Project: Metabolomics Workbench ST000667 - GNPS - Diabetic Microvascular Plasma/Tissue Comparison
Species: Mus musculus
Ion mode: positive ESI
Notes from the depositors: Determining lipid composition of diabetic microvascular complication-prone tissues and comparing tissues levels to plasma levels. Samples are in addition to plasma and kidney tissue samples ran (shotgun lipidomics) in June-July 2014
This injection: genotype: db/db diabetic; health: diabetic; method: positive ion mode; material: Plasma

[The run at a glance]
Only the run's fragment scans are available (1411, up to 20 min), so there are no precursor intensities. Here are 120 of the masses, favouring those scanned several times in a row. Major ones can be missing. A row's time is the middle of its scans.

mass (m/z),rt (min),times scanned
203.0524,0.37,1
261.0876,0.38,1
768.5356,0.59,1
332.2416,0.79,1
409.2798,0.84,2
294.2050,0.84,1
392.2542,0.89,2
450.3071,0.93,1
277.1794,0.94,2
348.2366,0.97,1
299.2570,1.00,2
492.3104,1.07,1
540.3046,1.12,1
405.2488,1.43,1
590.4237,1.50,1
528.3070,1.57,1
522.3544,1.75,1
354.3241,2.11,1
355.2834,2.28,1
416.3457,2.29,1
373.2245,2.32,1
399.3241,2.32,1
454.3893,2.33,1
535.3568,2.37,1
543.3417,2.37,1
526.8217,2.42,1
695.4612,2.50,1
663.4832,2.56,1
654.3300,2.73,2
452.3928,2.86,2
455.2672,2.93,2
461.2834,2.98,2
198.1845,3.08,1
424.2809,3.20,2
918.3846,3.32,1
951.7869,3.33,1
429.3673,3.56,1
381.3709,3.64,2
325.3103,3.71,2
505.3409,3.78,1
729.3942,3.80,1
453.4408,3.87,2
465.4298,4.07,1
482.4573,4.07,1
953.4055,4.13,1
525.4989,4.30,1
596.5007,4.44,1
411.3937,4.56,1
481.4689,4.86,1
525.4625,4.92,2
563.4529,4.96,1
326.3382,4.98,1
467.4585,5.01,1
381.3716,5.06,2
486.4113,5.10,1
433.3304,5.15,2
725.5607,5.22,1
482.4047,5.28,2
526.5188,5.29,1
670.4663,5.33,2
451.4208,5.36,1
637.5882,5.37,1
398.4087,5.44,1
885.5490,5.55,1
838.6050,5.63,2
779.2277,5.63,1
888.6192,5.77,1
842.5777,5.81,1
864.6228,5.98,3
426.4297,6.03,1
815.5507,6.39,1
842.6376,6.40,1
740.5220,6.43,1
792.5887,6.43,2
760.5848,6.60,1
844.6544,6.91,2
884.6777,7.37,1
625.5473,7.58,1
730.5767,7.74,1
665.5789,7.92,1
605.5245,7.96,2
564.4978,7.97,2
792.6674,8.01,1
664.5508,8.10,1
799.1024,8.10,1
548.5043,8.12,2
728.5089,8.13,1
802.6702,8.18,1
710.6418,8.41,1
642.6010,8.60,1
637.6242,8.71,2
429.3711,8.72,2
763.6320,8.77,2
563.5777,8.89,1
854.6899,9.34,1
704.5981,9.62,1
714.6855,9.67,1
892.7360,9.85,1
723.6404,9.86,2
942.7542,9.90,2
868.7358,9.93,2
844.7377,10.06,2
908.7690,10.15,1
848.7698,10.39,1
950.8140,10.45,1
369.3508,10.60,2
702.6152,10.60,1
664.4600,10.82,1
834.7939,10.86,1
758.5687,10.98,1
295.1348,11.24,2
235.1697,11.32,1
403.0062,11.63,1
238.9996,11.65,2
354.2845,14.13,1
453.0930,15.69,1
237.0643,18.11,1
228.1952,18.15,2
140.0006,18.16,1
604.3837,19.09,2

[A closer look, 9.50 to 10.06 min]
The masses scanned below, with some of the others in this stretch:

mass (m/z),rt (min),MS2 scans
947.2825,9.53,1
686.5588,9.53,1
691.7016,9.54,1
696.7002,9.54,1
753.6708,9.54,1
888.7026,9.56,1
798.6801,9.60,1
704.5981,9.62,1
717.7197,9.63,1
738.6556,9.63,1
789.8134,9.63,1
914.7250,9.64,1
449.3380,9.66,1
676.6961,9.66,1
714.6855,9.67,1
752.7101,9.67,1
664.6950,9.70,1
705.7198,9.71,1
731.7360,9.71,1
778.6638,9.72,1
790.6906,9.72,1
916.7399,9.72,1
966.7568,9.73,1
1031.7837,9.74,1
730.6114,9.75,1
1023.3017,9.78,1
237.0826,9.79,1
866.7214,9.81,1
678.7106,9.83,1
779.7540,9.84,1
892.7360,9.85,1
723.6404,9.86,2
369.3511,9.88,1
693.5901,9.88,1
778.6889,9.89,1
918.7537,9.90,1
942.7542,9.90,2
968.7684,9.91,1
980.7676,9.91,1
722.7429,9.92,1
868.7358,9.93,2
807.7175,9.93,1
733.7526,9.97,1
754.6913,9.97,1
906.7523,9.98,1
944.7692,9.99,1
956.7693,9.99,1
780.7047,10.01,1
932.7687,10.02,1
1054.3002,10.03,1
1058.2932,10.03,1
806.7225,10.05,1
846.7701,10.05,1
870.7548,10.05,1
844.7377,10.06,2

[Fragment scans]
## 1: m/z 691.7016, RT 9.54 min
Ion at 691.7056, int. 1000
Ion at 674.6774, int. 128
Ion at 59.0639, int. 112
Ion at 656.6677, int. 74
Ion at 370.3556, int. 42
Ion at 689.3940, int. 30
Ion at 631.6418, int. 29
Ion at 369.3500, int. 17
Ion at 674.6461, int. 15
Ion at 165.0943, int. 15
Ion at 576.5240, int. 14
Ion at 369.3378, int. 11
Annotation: Neutral losses: NH3 to 674.6774, H2O + NH3 to 656.6677.

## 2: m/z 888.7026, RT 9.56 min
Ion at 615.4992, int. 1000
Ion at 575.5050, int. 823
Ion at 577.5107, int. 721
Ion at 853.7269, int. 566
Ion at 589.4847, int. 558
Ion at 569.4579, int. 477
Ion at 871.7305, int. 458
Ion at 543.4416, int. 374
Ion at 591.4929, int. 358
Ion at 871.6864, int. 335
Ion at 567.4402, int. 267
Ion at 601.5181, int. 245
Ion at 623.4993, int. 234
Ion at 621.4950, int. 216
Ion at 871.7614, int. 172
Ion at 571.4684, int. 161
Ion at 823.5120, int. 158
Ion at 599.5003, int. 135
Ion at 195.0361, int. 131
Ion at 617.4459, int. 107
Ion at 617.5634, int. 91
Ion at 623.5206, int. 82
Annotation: The ion is C57H94NO6+. Estimated probability 0.98.
Peaks:
m/z 871.6864 C57H91O6+
m/z 623.5206 C45H67O+
m/z 621.4950 C37H67NO6+•
m/z 617.5634 C44H73O+
m/z 617.4459 C40H59NO4+•
m/z 615.4992 C39H67O5+
m/z 601.5181 C39H69O4+
m/z 589.4847 C37H65O5+
m/z 577.5107 C36H67NO4+•
m/z 575.5050 C37H67O4+
m/z 569.4579 C37H61O4+
m/z 567.4402 C37H59O4+
m/z 543.4416 C35H59O4+

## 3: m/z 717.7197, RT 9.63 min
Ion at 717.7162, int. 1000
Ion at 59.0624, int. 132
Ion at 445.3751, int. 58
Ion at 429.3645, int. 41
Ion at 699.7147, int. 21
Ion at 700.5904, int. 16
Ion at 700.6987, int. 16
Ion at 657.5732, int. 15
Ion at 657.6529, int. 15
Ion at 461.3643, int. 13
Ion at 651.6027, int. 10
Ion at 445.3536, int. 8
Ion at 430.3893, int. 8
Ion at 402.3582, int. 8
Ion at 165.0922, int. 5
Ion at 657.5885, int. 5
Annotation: Neutral losses: NH3 to 700.6987, H2O to 699.7147.

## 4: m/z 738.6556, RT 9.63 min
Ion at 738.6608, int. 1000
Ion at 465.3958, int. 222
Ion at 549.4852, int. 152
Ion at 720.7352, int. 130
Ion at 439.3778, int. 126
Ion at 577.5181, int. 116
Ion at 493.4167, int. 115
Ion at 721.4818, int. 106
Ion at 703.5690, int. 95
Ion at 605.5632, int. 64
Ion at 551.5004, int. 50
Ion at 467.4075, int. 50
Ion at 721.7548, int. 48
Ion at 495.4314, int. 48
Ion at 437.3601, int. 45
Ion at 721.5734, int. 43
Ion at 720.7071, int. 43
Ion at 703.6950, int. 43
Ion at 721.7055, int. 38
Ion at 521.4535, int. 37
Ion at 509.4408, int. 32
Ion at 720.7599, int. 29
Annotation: Tentative composition C45H88NO6+. Estimated probability 0.78.
Peaks:
m/z 738.6608 C45H88NO6+ (precursor)
m/z 605.5632 C43H73O+
m/z 577.5181 C37H69O4+
m/z 549.4852 C35H65O4+
m/z 493.4167 C30H55NO4+•
m/z 467.4075 C29H55O4+
m/z 465.3958 C29H53O4+
m/z 439.3778 C27H51O4+

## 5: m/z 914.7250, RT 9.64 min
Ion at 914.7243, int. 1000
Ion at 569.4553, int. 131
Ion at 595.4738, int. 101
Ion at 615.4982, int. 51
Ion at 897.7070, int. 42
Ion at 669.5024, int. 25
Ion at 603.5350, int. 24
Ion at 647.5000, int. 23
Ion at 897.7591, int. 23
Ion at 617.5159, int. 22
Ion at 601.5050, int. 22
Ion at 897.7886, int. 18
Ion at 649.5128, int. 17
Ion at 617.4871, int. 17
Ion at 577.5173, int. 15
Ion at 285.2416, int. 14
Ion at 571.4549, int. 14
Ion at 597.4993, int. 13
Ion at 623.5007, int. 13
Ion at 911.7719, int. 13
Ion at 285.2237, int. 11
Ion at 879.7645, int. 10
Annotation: Likely formula C59H92O6 ([M+NH4]+, ion C59H96NO6+). Estimated probability 0.96. Class: Glycerolipids.
Peaks:
m/z 914.7243 C59H96NO6+ (precursor)
m/z 669.5024 C41H67NO6+•
m/z 649.5128 C42H67NO4+•
m/z 623.5007 C41H67O4+
m/z 617.5159 C39H69O5+
m/z 615.4982 C39H67O5+
m/z 603.5350 C39H71O4+
m/z 601.5050 C38H67NO4+•
m/z 595.4738 C39H63O4+
m/z 577.5173 C37H69O4+
m/z 571.4549 C40H59O2+
m/z 569.4553 C37H61O4+
m/z 285.2416 C17H33O3+
m/z 285.2237 C20H29O+

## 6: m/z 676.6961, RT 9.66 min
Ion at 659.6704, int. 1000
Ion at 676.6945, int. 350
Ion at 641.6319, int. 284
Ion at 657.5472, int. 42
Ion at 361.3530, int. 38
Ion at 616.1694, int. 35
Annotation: Tentative composition C45H90NO2+. Estimated probability 0.77.
Peaks:
m/z 676.6945 C45H90NO2+ (precursor)
m/z 659.6704 C45H87O2+

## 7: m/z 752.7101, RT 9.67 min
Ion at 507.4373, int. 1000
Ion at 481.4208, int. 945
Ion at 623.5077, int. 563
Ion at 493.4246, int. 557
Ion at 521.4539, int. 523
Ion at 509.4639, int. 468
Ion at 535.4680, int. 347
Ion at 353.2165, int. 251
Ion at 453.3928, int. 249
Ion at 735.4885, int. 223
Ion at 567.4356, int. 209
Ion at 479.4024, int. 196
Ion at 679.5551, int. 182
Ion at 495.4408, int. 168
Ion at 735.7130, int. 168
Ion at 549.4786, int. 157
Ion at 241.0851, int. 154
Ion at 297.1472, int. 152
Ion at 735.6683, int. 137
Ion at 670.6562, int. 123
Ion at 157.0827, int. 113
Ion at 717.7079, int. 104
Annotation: The ion is C47H94NO5+.

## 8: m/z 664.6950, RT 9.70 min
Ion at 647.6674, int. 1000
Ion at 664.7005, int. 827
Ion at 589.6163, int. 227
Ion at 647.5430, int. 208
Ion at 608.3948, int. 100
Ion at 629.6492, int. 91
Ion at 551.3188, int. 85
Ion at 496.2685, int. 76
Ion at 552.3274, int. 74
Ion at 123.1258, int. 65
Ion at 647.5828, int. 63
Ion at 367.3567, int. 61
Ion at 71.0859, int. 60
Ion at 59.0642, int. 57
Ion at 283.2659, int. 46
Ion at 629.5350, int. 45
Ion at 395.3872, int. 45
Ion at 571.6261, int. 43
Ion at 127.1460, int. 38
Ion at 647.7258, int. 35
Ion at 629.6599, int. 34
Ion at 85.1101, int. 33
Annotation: Tentative composition C44H90NO2+. Estimated probability 0.82. Class: Fatty Acyls.
Peaks:
m/z 664.7005 C44H90NO2+ (precursor)
m/z 647.6674 C44H87O2+
m/z 395.3872 C26H51O2+
m/z 367.3567 C24H47O2+
m/z 283.2659 C18H35O2+
m/z 71.0859 C5H11+

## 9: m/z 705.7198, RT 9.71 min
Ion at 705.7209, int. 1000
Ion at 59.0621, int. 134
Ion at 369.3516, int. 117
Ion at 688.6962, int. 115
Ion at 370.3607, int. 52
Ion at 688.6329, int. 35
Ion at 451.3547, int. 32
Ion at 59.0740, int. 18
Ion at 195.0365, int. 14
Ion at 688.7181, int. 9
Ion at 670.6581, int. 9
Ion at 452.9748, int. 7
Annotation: Tentative composition C46H93N2O2+. This ion alone may not settle the call. Estimated probability 0.80.
Peaks:
m/z 705.7209 C46H93N2O2+ (precursor)
m/z 688.6962 C46H90NO2+
m/z 370.3607 C27H46+•
m/z 369.3516 C27H45+

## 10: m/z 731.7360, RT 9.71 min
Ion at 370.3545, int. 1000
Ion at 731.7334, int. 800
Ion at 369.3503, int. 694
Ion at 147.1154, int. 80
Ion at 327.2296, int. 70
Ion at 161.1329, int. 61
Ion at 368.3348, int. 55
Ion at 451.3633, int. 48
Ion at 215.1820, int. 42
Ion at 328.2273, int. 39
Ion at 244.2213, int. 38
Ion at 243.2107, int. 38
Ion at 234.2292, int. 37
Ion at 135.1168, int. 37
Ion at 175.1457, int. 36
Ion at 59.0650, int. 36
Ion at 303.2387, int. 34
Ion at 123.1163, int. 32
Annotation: Formula candidates: C48H95N2O2+ 0.68. Under C48H95N2O2+: fragments: 368.3348 C26H42N+, 161.1329 C12H17+.

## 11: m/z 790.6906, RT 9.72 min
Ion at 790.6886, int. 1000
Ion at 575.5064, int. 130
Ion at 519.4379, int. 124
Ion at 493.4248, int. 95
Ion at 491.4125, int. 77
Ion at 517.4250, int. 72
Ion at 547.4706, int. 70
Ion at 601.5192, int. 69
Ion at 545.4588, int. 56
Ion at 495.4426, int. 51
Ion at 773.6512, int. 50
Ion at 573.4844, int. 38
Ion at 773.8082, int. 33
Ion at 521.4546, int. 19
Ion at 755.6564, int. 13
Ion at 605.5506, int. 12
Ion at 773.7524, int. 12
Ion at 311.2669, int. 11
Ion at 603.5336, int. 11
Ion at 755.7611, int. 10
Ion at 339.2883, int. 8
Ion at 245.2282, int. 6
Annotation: The ion is C49H92NO6+. Estimated probability 1.00.
Peaks:
m/z 790.6886 C49H92NO6+ (precursor)
m/z 755.6564 C49H87O5+
m/z 605.5506 C39H73O4+
m/z 603.5336 C39H71O4+
m/z 601.5192 C39H69O4+
m/z 575.5064 C37H67O4+
m/z 547.4706 C35H63O4+
m/z 545.4588 C35H61O4+
m/z 521.4546 C33H61O4+
m/z 517.4250 C33H57O4+
m/z 495.4426 C31H59O4+
m/z 493.4248 C31H57O4+
m/z 491.4125 C31H55O4+
m/z 339.2883 C21H39O3+
m/z 245.2282 C18H29+

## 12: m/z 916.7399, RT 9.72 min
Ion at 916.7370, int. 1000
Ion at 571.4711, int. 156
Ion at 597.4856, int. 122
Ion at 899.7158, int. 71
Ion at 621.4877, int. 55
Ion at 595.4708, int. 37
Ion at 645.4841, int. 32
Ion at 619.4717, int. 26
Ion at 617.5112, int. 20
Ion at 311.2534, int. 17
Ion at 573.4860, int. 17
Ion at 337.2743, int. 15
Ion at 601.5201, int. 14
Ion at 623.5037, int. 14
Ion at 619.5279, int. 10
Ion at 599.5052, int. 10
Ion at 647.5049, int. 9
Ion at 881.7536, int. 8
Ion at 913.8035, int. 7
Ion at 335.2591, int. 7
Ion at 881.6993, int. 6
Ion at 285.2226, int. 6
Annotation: Level 3: TG 56:10 | C59H94O6 | [M+NH4]+.
Peaks:
m/z 916.7370 C59H98NO6+ (precursor)
m/z 899.7158 C59H95O6+
m/z 647.5049 C43H67O4+
m/z 623.5037 C41H67O4+
m/z 621.4877 C41H65O4+
m/z 619.5279 C39H71O5+
m/z 619.4717 C41H63O4+
m/z 617.5112 C39H69O5+
m/z 601.5201 C39H69O4+
m/z 599.5052 C39H67O4+
m/z 597.4856 C39H65O4+
m/z 595.4708 C39H63O4+
m/z 573.4860 C37H65O4+
m/z 571.4711 C37H63O4+
m/z 337.2743 C21H37O3+
m/z 335.2591 C21H35O3+

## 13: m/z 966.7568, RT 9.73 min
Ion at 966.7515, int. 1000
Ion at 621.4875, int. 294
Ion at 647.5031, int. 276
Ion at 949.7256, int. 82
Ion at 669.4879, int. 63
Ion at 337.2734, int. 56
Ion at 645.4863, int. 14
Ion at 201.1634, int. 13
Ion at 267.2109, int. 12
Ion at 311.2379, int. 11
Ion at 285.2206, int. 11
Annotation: Lipid: TG 60:13 (C63H96O6, [M+NH4]+). Only the total of carbons and double bonds is known.
Peaks:
m/z 966.7515 C63H100NO6+ (precursor)
m/z 949.7256 C63H97O6+
m/z 669.4879 C45H65O4+
m/z 647.5031 C43H67O4+
m/z 645.4863 C43H65O4+
m/z 621.4875 C41H65O4+
m/z 337.2734 C21H37O3+
m/z 201.1634 C15H21+

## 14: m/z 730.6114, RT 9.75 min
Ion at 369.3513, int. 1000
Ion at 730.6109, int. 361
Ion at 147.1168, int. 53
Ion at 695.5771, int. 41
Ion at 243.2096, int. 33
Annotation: Likely the lipid CE 22:6;O (C49H76O3, [M+NH4]+). Estimated probability 0.84.
Peaks:
m/z 730.6109 C49H80NO3+ (precursor)
m/z 695.5771 C49H75O2+
m/z 369.3513 C27H45+
m/z 147.1168 C11H15+

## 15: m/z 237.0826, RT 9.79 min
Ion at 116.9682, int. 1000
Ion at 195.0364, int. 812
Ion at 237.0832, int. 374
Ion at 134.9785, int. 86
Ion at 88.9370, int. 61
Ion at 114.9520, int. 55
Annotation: Likely inorganic or metal-containing ion. Estimated probability 0.93.

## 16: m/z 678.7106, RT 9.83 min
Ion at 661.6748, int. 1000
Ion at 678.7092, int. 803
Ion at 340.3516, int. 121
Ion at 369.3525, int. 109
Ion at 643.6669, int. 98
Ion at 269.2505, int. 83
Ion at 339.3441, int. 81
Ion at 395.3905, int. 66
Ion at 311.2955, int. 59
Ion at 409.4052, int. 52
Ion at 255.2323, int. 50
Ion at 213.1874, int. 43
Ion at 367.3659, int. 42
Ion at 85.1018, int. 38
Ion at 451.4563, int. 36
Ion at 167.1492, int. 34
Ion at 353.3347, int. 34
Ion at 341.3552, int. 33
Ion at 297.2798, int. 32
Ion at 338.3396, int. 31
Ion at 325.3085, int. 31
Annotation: Formula candidates: C45H92NO2+ 0.56. Under C45H92NO2+: peaks explained: 409.4052 C27H53O2+, 395.3905 C26H51O2+, 311.2955 C20H39O2+, 255.2323 C16H31O2+.

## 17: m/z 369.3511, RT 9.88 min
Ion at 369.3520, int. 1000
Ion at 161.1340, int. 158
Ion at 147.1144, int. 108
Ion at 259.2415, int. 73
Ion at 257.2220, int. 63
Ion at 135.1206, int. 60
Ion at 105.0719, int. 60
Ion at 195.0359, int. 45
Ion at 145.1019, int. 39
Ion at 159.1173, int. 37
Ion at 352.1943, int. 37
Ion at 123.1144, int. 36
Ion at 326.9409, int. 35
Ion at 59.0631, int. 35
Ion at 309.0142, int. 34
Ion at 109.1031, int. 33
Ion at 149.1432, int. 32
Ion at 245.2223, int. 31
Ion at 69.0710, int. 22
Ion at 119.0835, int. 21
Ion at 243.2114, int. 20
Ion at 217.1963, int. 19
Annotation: The ion is C27H45+.

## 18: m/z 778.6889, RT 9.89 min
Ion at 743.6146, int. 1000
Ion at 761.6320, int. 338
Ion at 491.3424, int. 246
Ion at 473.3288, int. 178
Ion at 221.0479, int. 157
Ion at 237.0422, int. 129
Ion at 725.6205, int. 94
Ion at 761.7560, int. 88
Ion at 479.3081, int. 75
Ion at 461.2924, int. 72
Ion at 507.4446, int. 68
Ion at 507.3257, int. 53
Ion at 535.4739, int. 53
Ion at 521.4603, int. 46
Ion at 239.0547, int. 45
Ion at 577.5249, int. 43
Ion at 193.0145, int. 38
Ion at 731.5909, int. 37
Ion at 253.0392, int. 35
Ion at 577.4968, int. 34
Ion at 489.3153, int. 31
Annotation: The ion is C48H92NO6+. This scan alone may not settle the call. Much of the strong signal is not assigned to this ion.

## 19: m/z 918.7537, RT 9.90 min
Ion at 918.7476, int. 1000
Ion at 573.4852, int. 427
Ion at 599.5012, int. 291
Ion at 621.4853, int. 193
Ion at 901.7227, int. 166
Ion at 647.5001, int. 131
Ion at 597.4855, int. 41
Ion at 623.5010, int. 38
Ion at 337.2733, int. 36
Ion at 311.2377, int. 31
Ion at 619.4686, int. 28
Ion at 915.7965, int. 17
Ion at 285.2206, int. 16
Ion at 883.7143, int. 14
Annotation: Precursor ion composition C59H100NO6+; no structure assigned.
Peaks:
m/z 918.7476 C59H100NO6+ (precursor)
m/z 623.5010 C41H67O4+
m/z 621.4853 C41H65O4+
m/z 599.5012 C39H67O4+
m/z 597.4855 C39H65O4+
m/z 573.4852 C37H65O4+
m/z 337.2733 C21H37O3+
m/z 311.2377 C22H31O+

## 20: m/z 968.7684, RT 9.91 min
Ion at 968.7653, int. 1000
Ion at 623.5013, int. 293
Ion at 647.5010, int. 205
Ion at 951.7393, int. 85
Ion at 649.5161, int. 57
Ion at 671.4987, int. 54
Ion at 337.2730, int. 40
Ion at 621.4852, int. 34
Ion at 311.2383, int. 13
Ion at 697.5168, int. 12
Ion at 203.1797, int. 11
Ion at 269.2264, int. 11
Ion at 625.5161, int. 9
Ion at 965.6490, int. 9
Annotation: Lipid: TG 60:12 (C63H98O6, [M+NH4]+). Only the total of carbons and double bonds is known.
Peaks:
m/z 968.7653 C63H102NO6+ (precursor)
m/z 951.7393 C63H99O6+
m/z 649.5161 C43H69O4+
m/z 647.5010 C43H67O4+
m/z 623.5013 C41H67O4+
m/z 621.4852 C41H65O4+
m/z 337.2730 C21H37O3+
m/z 311.2383 C22H31O+

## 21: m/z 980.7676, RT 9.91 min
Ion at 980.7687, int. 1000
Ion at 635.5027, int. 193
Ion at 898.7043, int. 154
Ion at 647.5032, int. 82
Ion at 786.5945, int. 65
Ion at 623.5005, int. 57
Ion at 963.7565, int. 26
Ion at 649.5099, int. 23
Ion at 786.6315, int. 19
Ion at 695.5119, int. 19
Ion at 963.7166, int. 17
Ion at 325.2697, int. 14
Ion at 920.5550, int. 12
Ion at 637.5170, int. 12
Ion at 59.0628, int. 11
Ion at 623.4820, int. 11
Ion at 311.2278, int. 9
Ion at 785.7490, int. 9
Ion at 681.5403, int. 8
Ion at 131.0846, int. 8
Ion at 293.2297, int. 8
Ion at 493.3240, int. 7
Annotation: Tentative composition C64H102NO6+. Estimated probability 0.76. Class: Glycerolipids.
Peaks:
m/z 980.7687 C64H102NO6+ (precursor)
m/z 898.7043 C62H92NO3+
m/z 786.6315 C56H82O2+•
m/z 647.5032 C43H67O4+
m/z 637.5170 C42H69O4+
m/z 635.5027 C42H67O4+
m/z 623.5005 C41H67O4+
m/z 623.4820 C44H63O2+

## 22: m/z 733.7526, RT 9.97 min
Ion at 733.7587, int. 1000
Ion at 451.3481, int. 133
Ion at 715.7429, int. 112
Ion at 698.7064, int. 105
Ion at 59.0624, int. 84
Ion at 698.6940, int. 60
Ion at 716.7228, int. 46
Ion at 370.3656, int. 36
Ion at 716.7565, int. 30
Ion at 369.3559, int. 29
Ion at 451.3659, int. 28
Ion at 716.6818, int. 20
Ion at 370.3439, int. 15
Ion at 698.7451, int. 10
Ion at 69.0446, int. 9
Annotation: Neutral losses: H2O to 715.7429. Low-mass fragments fit 69.0446 C3H5N2+.

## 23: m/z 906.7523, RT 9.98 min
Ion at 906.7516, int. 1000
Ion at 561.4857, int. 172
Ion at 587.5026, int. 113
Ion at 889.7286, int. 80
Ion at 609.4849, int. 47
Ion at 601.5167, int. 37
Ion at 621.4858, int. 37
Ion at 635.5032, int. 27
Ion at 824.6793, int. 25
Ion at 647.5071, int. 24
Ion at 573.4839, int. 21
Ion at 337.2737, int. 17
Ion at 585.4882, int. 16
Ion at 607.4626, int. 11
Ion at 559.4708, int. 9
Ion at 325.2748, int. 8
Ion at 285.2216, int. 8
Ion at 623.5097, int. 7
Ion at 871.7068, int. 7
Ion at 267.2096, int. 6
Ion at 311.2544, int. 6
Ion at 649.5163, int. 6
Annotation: Lipid: TG 55:8 (C58H96O6, [M+NH4]+).
Peaks:
m/z 906.7516 C58H100NO6+ (precursor)
m/z 889.7286 C58H97O6+
m/z 824.6793 C52H90NO6+
m/z 647.5071 C43H67O4+
m/z 635.5032 C42H67O4+
m/z 621.4858 C41H65O4+
m/z 601.5167 C39H69O4+
m/z 587.5026 C38H67O4+
m/z 585.4882 C38H65O4+
m/z 561.4857 C36H65O4+
m/z 559.4708 C36H63O4+
m/z 337.2737 C21H37O3+
m/z 325.2748 C20H37O3+
m/z 285.2216 C20H29O+

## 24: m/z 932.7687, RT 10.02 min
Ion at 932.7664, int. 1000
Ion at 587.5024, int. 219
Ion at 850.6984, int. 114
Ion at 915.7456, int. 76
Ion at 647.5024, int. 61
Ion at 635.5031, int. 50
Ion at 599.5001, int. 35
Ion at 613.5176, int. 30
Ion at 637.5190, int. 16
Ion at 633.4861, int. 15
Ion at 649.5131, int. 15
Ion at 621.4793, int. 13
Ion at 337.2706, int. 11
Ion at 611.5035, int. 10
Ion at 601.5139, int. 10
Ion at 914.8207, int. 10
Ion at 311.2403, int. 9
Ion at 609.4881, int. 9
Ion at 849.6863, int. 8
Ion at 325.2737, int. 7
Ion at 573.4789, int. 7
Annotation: The ion is C60H102NO6+. Estimated probability 0.98.
Peaks:
m/z 932.7664 C60H102NO6+ (precursor)
m/z 915.7456 C60H99O6+
m/z 850.6984 C54H92NO6+
m/z 647.5024 C43H67O4+
m/z 637.5190 C42H69O4+
m/z 635.5031 C42H67O4+
m/z 633.4861 C42H65O4+
m/z 613.5176 C40H69O4+
m/z 611.5035 C40H67O4+
m/z 587.5024 C38H67O4+

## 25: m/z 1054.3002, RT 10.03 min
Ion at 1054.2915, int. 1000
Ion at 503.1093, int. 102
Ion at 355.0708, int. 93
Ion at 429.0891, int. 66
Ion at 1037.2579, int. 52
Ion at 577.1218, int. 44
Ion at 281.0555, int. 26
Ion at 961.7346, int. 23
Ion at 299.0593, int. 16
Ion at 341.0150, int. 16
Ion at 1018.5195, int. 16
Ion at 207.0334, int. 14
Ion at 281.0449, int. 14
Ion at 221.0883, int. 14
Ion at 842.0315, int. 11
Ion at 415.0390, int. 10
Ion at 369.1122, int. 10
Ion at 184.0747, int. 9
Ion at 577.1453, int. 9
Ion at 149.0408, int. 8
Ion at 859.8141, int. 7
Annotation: Likely siloxane background ion. Estimated probability 0.95.

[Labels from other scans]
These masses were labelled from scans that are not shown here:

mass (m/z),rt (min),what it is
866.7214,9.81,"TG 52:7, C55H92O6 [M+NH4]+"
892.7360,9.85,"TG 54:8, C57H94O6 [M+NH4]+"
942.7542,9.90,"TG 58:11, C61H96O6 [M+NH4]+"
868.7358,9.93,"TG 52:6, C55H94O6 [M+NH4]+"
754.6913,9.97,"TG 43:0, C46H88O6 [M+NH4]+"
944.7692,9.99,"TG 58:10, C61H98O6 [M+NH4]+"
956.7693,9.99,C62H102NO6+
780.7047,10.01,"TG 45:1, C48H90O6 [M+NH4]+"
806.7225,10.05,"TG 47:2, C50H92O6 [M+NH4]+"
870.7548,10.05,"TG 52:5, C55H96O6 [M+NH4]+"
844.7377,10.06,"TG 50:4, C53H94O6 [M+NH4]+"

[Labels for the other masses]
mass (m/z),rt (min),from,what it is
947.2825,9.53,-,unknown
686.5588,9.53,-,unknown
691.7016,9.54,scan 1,unknown
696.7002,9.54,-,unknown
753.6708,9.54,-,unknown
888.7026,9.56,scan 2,C57H94NO6+
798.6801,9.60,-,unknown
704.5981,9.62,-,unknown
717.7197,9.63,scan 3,unknown
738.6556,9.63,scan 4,tentatively C45H88NO6+
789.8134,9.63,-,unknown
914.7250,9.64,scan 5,probably C59H92O6 [M+NH4]+
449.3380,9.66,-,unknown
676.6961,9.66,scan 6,tentatively C45H90NO2+
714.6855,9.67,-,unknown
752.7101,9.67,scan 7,probably C47H94NO5+
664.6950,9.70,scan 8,tentatively C44H90NO2+
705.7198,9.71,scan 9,tentatively C46H93N2O2+
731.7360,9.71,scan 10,unknown
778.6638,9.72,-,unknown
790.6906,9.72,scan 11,C49H92NO6+
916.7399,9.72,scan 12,"TG 56:10, C59H94O6 [M+NH4]+"
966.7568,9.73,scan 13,"TG 60:13, C63H96O6 [M+NH4]+"
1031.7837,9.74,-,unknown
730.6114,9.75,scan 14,"likely CE 22:6;O, C49H76O3 [M+NH4]+"
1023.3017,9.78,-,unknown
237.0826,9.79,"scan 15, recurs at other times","probably an inorganic or metal-containing ion (perhaps background, or a peak's tail)"
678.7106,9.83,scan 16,unknown
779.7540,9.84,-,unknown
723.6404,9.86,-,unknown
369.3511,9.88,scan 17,probably C27H45+
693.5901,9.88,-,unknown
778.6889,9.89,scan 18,probably C48H92NO6+ (the spectrum may be mixed)
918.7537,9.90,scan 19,C59H100NO6+
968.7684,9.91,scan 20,"TG 60:12, C63H98O6 [M+NH4]+"
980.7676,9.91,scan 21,tentatively C64H102NO6+
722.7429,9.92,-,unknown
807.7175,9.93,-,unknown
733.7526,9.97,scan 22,unknown
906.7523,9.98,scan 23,"TG 55:8, C58H96O6 [M+NH4]+"
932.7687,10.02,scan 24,C60H102NO6+
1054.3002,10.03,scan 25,probably a siloxane background ion
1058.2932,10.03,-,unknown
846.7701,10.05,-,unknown